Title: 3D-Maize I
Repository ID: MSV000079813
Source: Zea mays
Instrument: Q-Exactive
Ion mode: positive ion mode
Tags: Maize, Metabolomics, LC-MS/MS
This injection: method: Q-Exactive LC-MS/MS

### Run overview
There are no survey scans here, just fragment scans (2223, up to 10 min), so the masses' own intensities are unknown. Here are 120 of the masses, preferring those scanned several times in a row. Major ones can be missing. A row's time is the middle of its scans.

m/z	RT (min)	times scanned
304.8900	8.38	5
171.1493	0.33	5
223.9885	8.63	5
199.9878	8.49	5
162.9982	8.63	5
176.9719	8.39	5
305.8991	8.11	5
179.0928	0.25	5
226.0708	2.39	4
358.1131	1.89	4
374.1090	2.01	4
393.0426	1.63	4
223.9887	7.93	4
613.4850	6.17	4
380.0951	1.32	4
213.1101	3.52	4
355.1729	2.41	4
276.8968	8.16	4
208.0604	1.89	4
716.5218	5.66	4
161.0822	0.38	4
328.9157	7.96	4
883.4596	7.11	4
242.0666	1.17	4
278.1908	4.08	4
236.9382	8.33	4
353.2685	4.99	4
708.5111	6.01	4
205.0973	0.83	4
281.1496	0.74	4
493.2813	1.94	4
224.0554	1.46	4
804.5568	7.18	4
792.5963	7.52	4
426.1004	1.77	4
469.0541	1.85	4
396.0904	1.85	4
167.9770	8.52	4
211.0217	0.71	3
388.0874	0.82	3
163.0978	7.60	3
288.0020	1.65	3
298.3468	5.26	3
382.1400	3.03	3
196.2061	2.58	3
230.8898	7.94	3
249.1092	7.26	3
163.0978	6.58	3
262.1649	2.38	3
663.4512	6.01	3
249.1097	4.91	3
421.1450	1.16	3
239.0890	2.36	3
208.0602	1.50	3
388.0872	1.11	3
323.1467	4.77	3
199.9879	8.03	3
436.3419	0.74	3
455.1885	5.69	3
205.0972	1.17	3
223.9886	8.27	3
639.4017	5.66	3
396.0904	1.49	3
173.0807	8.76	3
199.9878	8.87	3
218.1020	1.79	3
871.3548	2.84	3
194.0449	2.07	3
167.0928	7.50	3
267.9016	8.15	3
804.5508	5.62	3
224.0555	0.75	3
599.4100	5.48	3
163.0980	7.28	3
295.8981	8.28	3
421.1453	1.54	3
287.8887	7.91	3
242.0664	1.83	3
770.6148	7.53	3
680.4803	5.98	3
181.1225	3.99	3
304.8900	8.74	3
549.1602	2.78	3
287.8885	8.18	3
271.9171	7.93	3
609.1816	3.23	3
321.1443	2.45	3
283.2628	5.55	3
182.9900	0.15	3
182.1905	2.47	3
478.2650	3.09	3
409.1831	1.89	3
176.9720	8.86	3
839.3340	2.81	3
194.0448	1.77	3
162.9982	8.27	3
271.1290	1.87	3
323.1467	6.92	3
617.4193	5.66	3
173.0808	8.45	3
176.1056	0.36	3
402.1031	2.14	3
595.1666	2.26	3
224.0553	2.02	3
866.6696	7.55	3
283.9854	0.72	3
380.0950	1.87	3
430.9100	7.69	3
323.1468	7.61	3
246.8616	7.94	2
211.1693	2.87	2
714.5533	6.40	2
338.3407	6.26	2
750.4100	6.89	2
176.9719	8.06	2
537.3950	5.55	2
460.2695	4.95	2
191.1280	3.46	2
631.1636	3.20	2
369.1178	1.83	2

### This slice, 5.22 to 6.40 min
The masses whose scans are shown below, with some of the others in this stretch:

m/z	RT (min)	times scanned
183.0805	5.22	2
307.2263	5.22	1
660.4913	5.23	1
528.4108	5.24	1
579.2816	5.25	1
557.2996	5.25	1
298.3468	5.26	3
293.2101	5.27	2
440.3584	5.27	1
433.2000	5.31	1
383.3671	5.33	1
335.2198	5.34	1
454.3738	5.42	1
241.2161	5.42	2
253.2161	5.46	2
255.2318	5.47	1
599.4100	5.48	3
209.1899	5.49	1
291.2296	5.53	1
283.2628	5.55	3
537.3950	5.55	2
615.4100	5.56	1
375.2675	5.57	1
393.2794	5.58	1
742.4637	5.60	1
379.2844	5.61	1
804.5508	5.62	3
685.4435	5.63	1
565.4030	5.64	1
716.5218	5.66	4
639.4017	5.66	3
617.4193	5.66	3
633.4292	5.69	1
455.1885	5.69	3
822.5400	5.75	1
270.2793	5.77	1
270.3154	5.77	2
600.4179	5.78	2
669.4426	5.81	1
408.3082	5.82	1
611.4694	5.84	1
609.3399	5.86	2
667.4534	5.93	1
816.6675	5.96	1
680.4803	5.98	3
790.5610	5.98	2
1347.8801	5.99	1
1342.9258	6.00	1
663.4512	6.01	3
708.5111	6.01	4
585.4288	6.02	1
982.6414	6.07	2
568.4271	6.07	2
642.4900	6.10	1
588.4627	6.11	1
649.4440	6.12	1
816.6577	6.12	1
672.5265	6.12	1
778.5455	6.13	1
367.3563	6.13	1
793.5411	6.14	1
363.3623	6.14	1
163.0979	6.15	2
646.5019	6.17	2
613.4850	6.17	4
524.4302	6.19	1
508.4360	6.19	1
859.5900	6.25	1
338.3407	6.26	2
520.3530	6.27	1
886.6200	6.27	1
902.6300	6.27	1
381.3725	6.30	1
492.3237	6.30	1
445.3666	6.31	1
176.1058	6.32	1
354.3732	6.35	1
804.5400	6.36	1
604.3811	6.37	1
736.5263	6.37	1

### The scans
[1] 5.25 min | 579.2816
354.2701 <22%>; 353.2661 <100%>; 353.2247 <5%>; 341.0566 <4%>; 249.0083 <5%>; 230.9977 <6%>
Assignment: Probably SQMG 16:0, C25H48O11S, as [M+Na]+. (p = 0.75).
Fragment ions:
  353.2661 C19H38NaO4+
  249.0083 C8H9O7S+

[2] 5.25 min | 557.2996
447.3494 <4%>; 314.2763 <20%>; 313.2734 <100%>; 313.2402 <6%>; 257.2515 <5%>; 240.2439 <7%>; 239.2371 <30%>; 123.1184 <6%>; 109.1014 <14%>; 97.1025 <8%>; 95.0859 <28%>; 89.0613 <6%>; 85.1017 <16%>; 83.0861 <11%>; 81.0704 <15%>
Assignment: Elutes with scan 1, and the two masses fit one molecule, C25H48O11S, as [M+Na]+ there and [M+H]+ here. Tentatively the lipid SQMG 16:0 (C25H48O11S, [M+H]+). (p = 0.64).
Fragment ions:
  313.2734 C19H37O3+
  239.2371 C16H31O+
  109.1014 C8H13+
  95.0859 C7H11+
  85.1017 C6H13+
  83.0861 C6H11+
  81.0704 C6H9+

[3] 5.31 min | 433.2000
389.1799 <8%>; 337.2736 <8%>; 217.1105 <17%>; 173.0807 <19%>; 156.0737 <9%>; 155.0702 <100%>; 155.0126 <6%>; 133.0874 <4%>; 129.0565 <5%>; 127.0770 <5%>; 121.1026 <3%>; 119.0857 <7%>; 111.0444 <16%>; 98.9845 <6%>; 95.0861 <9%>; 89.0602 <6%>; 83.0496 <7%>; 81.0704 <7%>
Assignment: Small ions: 119.0857 C9H11+, 111.0444 C6H7O2+, 95.0861 C7H11+, 89.0602 C4H9O2+, 83.0496 C5H7O+, 81.0704 C6H9+. No formula scored well. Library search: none.

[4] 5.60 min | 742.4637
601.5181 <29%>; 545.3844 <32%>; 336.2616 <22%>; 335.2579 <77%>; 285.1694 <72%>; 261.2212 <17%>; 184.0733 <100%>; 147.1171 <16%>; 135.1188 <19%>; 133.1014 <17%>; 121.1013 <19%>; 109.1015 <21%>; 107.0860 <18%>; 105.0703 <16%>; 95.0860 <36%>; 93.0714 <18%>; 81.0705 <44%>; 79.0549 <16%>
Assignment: Small ions: 147.1171 C11H15+, 133.1014 C10H13+, 121.1013 C9H13+, 109.1015 C8H13+, 107.0860 C8H11+, 105.0703 C8H9+, 95.0860 C7H11+, 81.0705 C6H9+, 79.0549 C6H7+. No formula scored well. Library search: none.

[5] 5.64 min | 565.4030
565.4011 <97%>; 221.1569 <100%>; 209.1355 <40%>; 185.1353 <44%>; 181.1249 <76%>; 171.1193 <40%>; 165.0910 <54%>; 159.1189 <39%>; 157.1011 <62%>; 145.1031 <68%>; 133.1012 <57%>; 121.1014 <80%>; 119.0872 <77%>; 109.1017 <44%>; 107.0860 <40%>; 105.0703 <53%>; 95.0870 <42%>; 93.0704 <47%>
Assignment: Small ions: 157.1011 C12H13+, 133.1012 C10H13+, 121.1014 C9H13+, 109.1017 C8H13+, 107.0860 C8H11+, 105.0703 C8H9+, 93.0704 C7H9+. No formula scored well. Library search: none.

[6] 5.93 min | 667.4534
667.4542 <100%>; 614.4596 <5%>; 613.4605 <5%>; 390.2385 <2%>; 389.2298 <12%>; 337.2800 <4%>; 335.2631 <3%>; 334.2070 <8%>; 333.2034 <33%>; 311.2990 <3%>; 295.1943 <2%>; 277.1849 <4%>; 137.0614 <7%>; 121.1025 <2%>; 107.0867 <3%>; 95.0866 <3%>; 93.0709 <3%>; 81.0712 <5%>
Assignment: Tentative composition C39H64NaO7+.
Fragment ions:
  667.4542 precursor
  389.2298 C21H34NaO5+
  333.2034 C18H30NaO4+
  107.0867 C8H11+
  95.0866 C7H11+
  93.0709 C7H9+

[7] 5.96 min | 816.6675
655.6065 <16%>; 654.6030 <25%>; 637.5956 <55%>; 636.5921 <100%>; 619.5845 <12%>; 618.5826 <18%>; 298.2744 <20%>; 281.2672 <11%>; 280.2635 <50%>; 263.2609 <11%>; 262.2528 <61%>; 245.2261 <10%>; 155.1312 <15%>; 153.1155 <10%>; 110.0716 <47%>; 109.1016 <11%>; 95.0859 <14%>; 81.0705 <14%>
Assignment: Small ions: 110.0716 C5H8N3+, 109.1016 C8H13+, 95.0859 C7H11+, 81.0705 C6H9+. No formula scored well. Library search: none.

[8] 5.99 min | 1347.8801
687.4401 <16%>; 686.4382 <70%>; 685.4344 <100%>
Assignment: The ion is C84H126NaO8P2+. This ion alone may not settle the call. Much of the strong signal is not assigned to this ion.

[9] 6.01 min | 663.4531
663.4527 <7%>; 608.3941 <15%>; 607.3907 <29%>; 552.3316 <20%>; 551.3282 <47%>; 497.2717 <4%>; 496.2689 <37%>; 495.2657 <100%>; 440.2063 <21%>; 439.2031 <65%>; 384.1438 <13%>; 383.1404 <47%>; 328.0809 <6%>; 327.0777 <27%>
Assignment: [M+H]+ of Tris(2,4-di-tert-butylphenyl)phosphate (C42H63O4P); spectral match. CC(C)(C)c1ccc(OP(=O)(Oc2ccc(C(C)(C)C)cc2C(C)(C)C)Oc2ccc(C(C)(C)C)cc2C(C)(C)C)c(C(C)(C)C)c1.
Fragment ions:
  663.4527 precursor
  607.3907 C38H56O4P+
  551.3282 C34H48O4P+
  495.2657 C30H40O4P+
  439.2031 C26H32O4P+
  383.1404 C22H24O4P+
  327.0777 C18H16O4P+

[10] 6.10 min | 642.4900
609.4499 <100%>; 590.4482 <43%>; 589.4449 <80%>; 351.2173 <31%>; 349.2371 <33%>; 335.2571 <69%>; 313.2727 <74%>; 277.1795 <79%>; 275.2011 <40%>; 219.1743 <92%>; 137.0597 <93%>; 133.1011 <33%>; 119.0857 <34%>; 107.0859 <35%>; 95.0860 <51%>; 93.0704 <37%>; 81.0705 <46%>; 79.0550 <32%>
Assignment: Tentative composition C36H68NO8+. This scan alone may not settle the call. (p = 0.80).
Fragment ions:
  589.4449 C36H61O6+
  351.2173 C20H31O5+
  349.2371 C21H33O4+
  277.1795 C17H25O3+
  275.2011 C18H27O2+
  219.1743 C15H23O+
  137.0597 C8H9O2+
  133.1011 C10H13+
  119.0857 C9H11+
  107.0859 C8H11+
  95.0860 C7H11+
  93.0704 C7H9+
  81.0705 C6H9+
  79.0550 C6H7+

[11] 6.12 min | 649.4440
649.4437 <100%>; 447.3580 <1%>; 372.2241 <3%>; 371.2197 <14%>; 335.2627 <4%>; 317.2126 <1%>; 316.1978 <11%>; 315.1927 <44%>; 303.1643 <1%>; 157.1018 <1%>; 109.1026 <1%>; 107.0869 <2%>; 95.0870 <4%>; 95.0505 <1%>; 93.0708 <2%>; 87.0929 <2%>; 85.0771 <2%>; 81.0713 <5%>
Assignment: Tentative composition C39H62NaO6+.
Fragment ions:
  649.4437 precursor
  371.2197 C21H32NaO4+
  315.1927 C18H28NaO3+
  93.0708 C7H9+

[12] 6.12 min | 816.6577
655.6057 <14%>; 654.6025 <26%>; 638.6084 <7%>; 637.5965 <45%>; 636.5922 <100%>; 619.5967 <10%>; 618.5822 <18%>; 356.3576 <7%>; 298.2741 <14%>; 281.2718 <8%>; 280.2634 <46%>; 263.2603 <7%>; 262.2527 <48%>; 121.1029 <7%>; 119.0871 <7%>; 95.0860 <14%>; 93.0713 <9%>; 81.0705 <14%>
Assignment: Ion C46H90NO10+, likely [M+H]+ of C46H89NO10; structure open. (p = 0.85).
Fragment ions:
  655.6057 C44H79O3+
  654.6025 C40H80NO5+
  638.6084 C40H80NO4+
  636.5922 C40H78NO4+
  618.5822 C40H76NO3+
  298.2741 C18H36NO2+
  280.2634 C18H34NO+
  262.2527 C18H32N+
  95.0860 C7H11+
  81.0705 C6H9+

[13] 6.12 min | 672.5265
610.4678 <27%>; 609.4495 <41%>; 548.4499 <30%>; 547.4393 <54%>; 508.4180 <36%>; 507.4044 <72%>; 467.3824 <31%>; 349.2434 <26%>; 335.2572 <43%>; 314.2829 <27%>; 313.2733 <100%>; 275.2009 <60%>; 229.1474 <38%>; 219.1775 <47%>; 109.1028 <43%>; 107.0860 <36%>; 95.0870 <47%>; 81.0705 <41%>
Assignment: Small ions: 107.0860 C8H11+, 81.0705 C6H9+. No formula scored well. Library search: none.

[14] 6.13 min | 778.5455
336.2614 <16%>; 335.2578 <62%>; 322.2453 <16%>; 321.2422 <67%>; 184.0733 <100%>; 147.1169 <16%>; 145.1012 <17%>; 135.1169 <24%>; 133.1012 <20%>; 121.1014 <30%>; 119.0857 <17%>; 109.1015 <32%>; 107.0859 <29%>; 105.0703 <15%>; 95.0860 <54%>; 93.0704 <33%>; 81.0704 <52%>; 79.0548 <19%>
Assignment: Precursor ion composition C44H76NO10+; no structure assigned.
Fragment ions:
  335.2578 C21H35O3+
  321.2422 C20H33O3+
  147.1169 C11H15+
  145.1012 C11H13+
  135.1169 C10H15+
  133.1012 C10H13+
  121.1014 C9H13+
  119.0857 C9H11+
  109.1015 C8H13+
  107.0859 C8H11+
  105.0703 C8H9+
  95.0860 C7H11+
  93.0704 C7H9+
  81.0704 C6H9+
  79.0548 C6H7+

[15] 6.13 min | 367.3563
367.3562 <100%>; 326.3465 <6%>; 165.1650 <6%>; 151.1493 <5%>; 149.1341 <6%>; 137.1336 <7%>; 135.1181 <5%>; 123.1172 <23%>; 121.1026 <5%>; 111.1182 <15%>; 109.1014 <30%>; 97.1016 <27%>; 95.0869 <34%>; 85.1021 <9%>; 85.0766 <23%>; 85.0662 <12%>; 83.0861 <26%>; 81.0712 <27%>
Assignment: The ion is C24H47O2+. This scan alone may not settle the call. (p = 0.93).
Fragment ions:
  367.3562 precursor
  165.1650 C12H21+
  151.1493 C11H19+
  137.1336 C10H17+
  135.1181 C10H15+
  123.1172 C9H15+
  109.1014 C8H13+
  97.1016 C7H13+
  85.1021 C6H13+
  83.0861 C6H11+

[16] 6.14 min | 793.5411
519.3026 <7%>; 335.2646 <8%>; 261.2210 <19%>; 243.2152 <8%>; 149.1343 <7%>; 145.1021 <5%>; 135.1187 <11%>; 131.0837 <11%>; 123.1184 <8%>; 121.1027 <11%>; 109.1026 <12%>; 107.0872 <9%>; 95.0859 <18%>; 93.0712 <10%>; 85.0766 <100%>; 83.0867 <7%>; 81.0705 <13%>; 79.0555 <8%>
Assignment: Small ions: 145.1021 C11H13+, 95.0859 C7H11+, 85.0766 C4H9N2+, 81.0705 C6H9+. No formula scored well. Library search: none.

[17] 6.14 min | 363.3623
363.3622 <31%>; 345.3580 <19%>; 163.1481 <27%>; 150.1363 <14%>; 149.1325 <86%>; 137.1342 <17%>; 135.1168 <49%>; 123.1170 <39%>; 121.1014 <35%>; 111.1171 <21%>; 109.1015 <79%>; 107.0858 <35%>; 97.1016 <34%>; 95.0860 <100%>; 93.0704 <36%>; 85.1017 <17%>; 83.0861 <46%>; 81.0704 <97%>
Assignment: The ion is C25H47O+. (p = 0.99).
Fragment ions:
  363.3622 precursor
  163.1481 C12H19+
  149.1325 C11H17+
  135.1168 C10H15+
  123.1170 C9H15+
  121.1014 C9H13+
  111.1171 C8H15+
  109.1015 C8H13+
  107.0858 C8H11+
  97.1016 C7H13+
  95.0860 C7H11+
  93.0704 C7H9+
  85.1017 C6H13+
  83.0861 C6H11+
  81.0704 C6H9+

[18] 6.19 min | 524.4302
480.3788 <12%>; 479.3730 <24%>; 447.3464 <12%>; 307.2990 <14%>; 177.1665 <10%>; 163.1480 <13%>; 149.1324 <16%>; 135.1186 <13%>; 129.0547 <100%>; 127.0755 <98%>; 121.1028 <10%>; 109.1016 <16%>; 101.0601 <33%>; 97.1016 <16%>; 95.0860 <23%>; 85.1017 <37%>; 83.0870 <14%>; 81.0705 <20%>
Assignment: Tentative composition C31H58NO5+. (p = 0.59).
Fragment ions:
  479.3730 C29H51O5+
  447.3464 C28H47O4+
  307.2990 C21H39O+
  163.1480 C12H19+
  149.1324 C11H17+
  129.0547 C6H9O3+
  127.0755 C7H11O2+
  109.1016 C8H13+
  101.0601 C5H9O2+
  97.1016 C7H13+
  95.0860 C7H11+
  85.1017 C6H13+
  81.0705 C6H9+

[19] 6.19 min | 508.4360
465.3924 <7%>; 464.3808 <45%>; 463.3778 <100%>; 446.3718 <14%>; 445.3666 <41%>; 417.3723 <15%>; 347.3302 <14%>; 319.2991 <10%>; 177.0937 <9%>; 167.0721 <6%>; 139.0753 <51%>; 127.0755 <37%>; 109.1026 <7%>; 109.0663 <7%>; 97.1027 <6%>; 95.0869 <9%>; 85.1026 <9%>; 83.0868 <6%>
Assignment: Tentative composition C31H58NO4+. (p = 0.83).
Fragment ions:
  463.3778 C29H51O4+
  445.3666 C29H49O3+
  417.3723 C28H49O2+
  347.3302 C24H43O+
  319.2991 C22H39O+
  139.0753 C8H11O2+
  127.0755 C7H11O2+

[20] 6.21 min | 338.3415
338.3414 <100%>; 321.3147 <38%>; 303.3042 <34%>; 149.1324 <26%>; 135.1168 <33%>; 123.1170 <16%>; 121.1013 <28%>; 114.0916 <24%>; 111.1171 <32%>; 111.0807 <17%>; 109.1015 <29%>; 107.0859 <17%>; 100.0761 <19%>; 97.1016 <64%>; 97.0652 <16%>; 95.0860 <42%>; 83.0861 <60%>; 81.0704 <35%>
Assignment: Ion C22H44NO+, likely [M+H]+ of C22H43NO; structure open. (p = 0.98).
Fragment ions:
  338.3414 precursor
  321.3147 C22H41O+
  303.3042 C22H39+
  149.1324 C11H17+
  135.1168 C10H15+
  123.1170 C9H15+
  121.1013 C9H13+
  114.0916 C6H12NO+
  111.1171 C8H15+
  111.0807 C7H11O+
  109.1015 C8H13+
  107.0859 C8H11+
  100.0761 C5H10NO+
  97.1016 C7H13+
  97.0652 C6H9O+
  95.0860 C7H11+
  83.0861 C6H11+
  81.0704 C6H9+

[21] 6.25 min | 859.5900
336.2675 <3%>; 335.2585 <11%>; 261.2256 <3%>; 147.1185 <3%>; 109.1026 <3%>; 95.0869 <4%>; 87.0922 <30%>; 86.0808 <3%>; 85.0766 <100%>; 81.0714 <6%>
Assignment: Small ions: 87.0922 C4H11N2+, 85.0766 C4H9N2+. No formula scored well. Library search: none.

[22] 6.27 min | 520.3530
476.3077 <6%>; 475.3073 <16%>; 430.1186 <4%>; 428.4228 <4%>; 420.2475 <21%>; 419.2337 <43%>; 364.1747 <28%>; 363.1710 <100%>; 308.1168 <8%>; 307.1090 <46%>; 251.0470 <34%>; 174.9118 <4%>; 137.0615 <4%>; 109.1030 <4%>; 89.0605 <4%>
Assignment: Tentative composition C30H51NO4P+.

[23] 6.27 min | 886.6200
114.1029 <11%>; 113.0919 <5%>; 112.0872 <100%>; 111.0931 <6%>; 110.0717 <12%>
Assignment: Small ions: 114.1029 C5H12N3+, 112.0872 C5H10N3+. No formula scored well. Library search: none.

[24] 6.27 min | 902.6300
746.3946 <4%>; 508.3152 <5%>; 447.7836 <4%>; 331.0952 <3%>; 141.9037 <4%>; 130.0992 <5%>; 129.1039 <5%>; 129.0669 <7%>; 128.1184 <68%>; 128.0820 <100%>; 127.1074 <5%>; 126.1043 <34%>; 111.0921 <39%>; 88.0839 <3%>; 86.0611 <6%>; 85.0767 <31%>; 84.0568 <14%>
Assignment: Small ions: 128.1184 C6H14N3+, 128.0820 C5H10N3O+, 111.0921 C6H11N2+, 86.0611 C4H8NO+, 85.0767 C4H9N2+. No formula scored well. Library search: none.

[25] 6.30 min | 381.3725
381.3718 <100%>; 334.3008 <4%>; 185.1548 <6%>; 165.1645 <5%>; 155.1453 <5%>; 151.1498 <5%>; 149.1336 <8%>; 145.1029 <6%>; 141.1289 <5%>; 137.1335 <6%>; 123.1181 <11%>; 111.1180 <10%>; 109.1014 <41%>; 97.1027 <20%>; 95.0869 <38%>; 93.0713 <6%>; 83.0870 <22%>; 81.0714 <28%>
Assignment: Tentative composition C25H49O2+. This ion alone may not settle the call.

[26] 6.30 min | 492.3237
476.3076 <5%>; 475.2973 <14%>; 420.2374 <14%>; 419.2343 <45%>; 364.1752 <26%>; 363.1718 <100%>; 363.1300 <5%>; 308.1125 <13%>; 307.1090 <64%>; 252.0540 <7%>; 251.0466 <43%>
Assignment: [M+NH4]+ of C28H43O4P; best candidate, uncertain: bis(2,4-ditert-butylphenyl) hydrogen phosphate, CC(C)(C)c1ccc(OP(=O)(O)Oc2ccc(C(C)(C)C)cc2C(C)(C)C)c(C(C)(C)C)c1. (p = 0.64). Class: Organic phosphoric acids and derivatives.
Fragment ions:
  475.2973 C28H44O4P+
  419.2343 C24H36O4P+
  363.1718 C20H28O4P+
  307.1090 C16H20O4P+
  251.0466 C12H12O4P+
Possible structures for C28H43O4P [M+NH4]+ (probability):
  bis(2,4-ditert-butylphenyl) hydrogen phosphate, CC(C)(C)c1ccc(OP(=O)(O)Oc2ccc(C(C)(C)C)cc2C(C)(C)C)c(C(C)(C)C)c1 (0.64)
  bis(2,6-ditert-butylphenyl) hydrogen phosphate, CC(C)(C)c1cccc(C(C)(C)C)c1OP(=O)(O)Oc1c(C(C)(C)C)cccc1C(C)(C)C (0.04)
  bis(3,5-ditert-butylphenyl) hydrogen phosphate, CC(C)(C)c1cc(OP(=O)(O)Oc2cc(C(C)(C)C)cc(C(C)(C)C)c2)cc(C(C)(C)C)c1 (0.03)
  none of these (0.29)

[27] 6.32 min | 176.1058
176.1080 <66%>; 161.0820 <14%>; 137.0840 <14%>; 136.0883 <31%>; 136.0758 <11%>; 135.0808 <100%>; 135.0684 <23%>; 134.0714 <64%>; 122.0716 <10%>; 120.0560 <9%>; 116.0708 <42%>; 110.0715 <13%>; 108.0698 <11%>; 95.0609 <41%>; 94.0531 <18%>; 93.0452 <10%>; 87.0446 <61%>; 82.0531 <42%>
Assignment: Tentative composition C11H14NO+.

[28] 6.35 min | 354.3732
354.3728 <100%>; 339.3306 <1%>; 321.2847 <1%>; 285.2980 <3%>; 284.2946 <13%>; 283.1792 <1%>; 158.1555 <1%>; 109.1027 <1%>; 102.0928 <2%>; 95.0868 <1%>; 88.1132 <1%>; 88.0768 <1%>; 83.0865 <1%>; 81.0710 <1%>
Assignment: Tentative composition C23H48NO+. This scan alone may not settle the call. (p = 0.88).
Fragment ions:
  354.3728 precursor
  284.2946 C18H38NO+
  88.0768 C4H10NO+
  81.0710 C6H9+

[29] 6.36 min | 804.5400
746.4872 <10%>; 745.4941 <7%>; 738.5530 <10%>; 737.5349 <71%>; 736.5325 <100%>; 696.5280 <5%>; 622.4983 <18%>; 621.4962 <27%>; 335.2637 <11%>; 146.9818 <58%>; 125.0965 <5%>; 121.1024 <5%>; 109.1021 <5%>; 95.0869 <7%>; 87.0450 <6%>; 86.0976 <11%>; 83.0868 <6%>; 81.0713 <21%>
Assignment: Small ions: 109.1021 C8H13+, 87.0450 C4H7O2+. No formula scored well. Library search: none.

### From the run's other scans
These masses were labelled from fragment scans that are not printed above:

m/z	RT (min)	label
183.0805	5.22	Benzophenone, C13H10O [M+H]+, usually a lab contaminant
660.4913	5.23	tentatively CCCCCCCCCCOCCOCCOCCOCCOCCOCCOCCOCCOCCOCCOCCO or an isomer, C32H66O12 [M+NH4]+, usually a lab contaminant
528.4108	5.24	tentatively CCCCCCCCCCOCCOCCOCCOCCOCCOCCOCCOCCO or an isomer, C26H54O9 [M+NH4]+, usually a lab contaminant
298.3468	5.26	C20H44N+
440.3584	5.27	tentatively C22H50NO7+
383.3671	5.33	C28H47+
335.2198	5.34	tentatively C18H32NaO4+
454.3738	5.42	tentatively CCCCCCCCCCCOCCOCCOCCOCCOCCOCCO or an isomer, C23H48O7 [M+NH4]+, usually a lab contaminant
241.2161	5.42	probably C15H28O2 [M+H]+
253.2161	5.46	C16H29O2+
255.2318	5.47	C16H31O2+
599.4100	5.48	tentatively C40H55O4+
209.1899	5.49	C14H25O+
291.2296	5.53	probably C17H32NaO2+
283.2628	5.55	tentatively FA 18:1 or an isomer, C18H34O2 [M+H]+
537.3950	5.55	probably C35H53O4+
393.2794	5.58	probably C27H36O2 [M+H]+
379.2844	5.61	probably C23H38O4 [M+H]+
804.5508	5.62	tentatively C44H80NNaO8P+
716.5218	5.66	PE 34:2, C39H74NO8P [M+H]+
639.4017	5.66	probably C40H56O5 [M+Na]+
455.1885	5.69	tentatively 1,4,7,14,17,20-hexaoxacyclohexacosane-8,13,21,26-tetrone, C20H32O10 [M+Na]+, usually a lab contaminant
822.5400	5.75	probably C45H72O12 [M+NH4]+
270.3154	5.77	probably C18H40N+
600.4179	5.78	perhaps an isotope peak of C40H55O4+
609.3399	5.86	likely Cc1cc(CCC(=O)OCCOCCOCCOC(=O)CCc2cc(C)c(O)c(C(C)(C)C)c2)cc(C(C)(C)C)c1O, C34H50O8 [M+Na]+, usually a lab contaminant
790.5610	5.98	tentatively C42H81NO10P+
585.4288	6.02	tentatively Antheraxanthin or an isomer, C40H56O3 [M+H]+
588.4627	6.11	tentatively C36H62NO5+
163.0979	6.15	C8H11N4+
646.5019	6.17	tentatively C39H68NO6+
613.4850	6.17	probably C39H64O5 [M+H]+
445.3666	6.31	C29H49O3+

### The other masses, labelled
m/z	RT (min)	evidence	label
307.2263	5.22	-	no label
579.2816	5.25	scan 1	likely SQMG 16:0, C25H48O11S [M+Na]+
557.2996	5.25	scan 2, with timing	probably [M+H]+ of the molecule that gives 579.2816 (likely SQMG 16:0)
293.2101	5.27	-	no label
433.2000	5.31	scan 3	no label
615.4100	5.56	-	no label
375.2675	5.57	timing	probably [M+H-H2O]+ of the molecule that gives 393.2794 (C27H36O2)
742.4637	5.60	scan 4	no label
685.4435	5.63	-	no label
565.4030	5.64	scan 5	no label
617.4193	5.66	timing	probably [M+H]+ of the molecule that gives 639.4017 (C40H56O5)
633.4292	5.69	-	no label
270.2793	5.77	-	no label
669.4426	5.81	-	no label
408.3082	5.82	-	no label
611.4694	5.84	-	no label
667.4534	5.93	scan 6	tentatively C39H64NaO7+
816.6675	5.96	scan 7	no label
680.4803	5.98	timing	probably [M+NH4]+ of the molecule that gives 663.4512 (putatively Tris(2,4-di-tert-butylphenyl)phosphate), usually a lab contaminant
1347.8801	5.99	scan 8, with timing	probably [2M+Na]+ of the molecule that gives 663.4512 (putatively Tris(2,4-di-tert-butylphenyl)phosphate), usually a lab contaminant
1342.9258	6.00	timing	probably [2M+NH4]+ of the molecule that gives 663.4512 (putatively Tris(2,4-di-tert-butylphenyl)phosphate), usually a lab contaminant
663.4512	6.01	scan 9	putatively Tris(2,4-di-tert-butylphenyl)phosphate, C42H63O4P [M+H]+, usually a lab contaminant
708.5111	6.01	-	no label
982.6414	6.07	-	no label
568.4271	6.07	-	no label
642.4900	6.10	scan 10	tentatively C36H68NO8+
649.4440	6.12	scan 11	tentatively C39H62NaO6+
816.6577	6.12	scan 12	probably C46H89NO10 [M+H]+
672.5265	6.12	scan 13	no label
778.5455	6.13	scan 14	C44H76NO10+
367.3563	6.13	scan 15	probably C24H47O2+
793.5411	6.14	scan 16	no label
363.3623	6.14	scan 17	C25H47O+
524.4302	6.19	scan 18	tentatively C31H58NO5+
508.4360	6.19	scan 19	tentatively C31H58NO4+
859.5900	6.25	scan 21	no label
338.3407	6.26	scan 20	probably C22H43NO [M+H]+
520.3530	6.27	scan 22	tentatively C30H51NO4P+
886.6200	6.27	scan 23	no label
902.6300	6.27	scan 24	no label
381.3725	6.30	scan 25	tentatively C25H49O2+
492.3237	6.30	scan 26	tentatively bis(2,4-ditert-butylphenyl) hydrogen phosphate, C28H43O4P [M+NH4]+, usually a lab contaminant
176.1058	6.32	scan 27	tentatively C11H14NO+
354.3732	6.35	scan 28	tentatively C23H48NO+
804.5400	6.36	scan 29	no label
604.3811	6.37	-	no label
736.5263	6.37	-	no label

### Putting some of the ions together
- At 5.25 min, 2 masses probably come from one molecule, likely SQMG 16:0 (C25H48O11S): 579.2816 [M+Na]+ and 557.2996 [M+H]+.
- At 5.58 min, 2 masses probably come from one molecule, C27H36O2: 393.2794 [M+H]+ and 375.2675 [M+H-H2O]+.
- At 5.66 min, 2 masses probably come from one molecule, C40H56O5: 639.4017 [M+Na]+ and 617.4193 [M+H]+.
- At 6.01 min, 4 masses probably come from one molecule, putatively Tris(2,4-di-tert-butylphenyl)phosphate (C42H63O4P), usually a lab contaminant: 663.4512 [M+H]+, 680.4803 [M+NH4]+, 1347.8801 [2M+Na]+ and 1342.9258 [2M+NH4]+.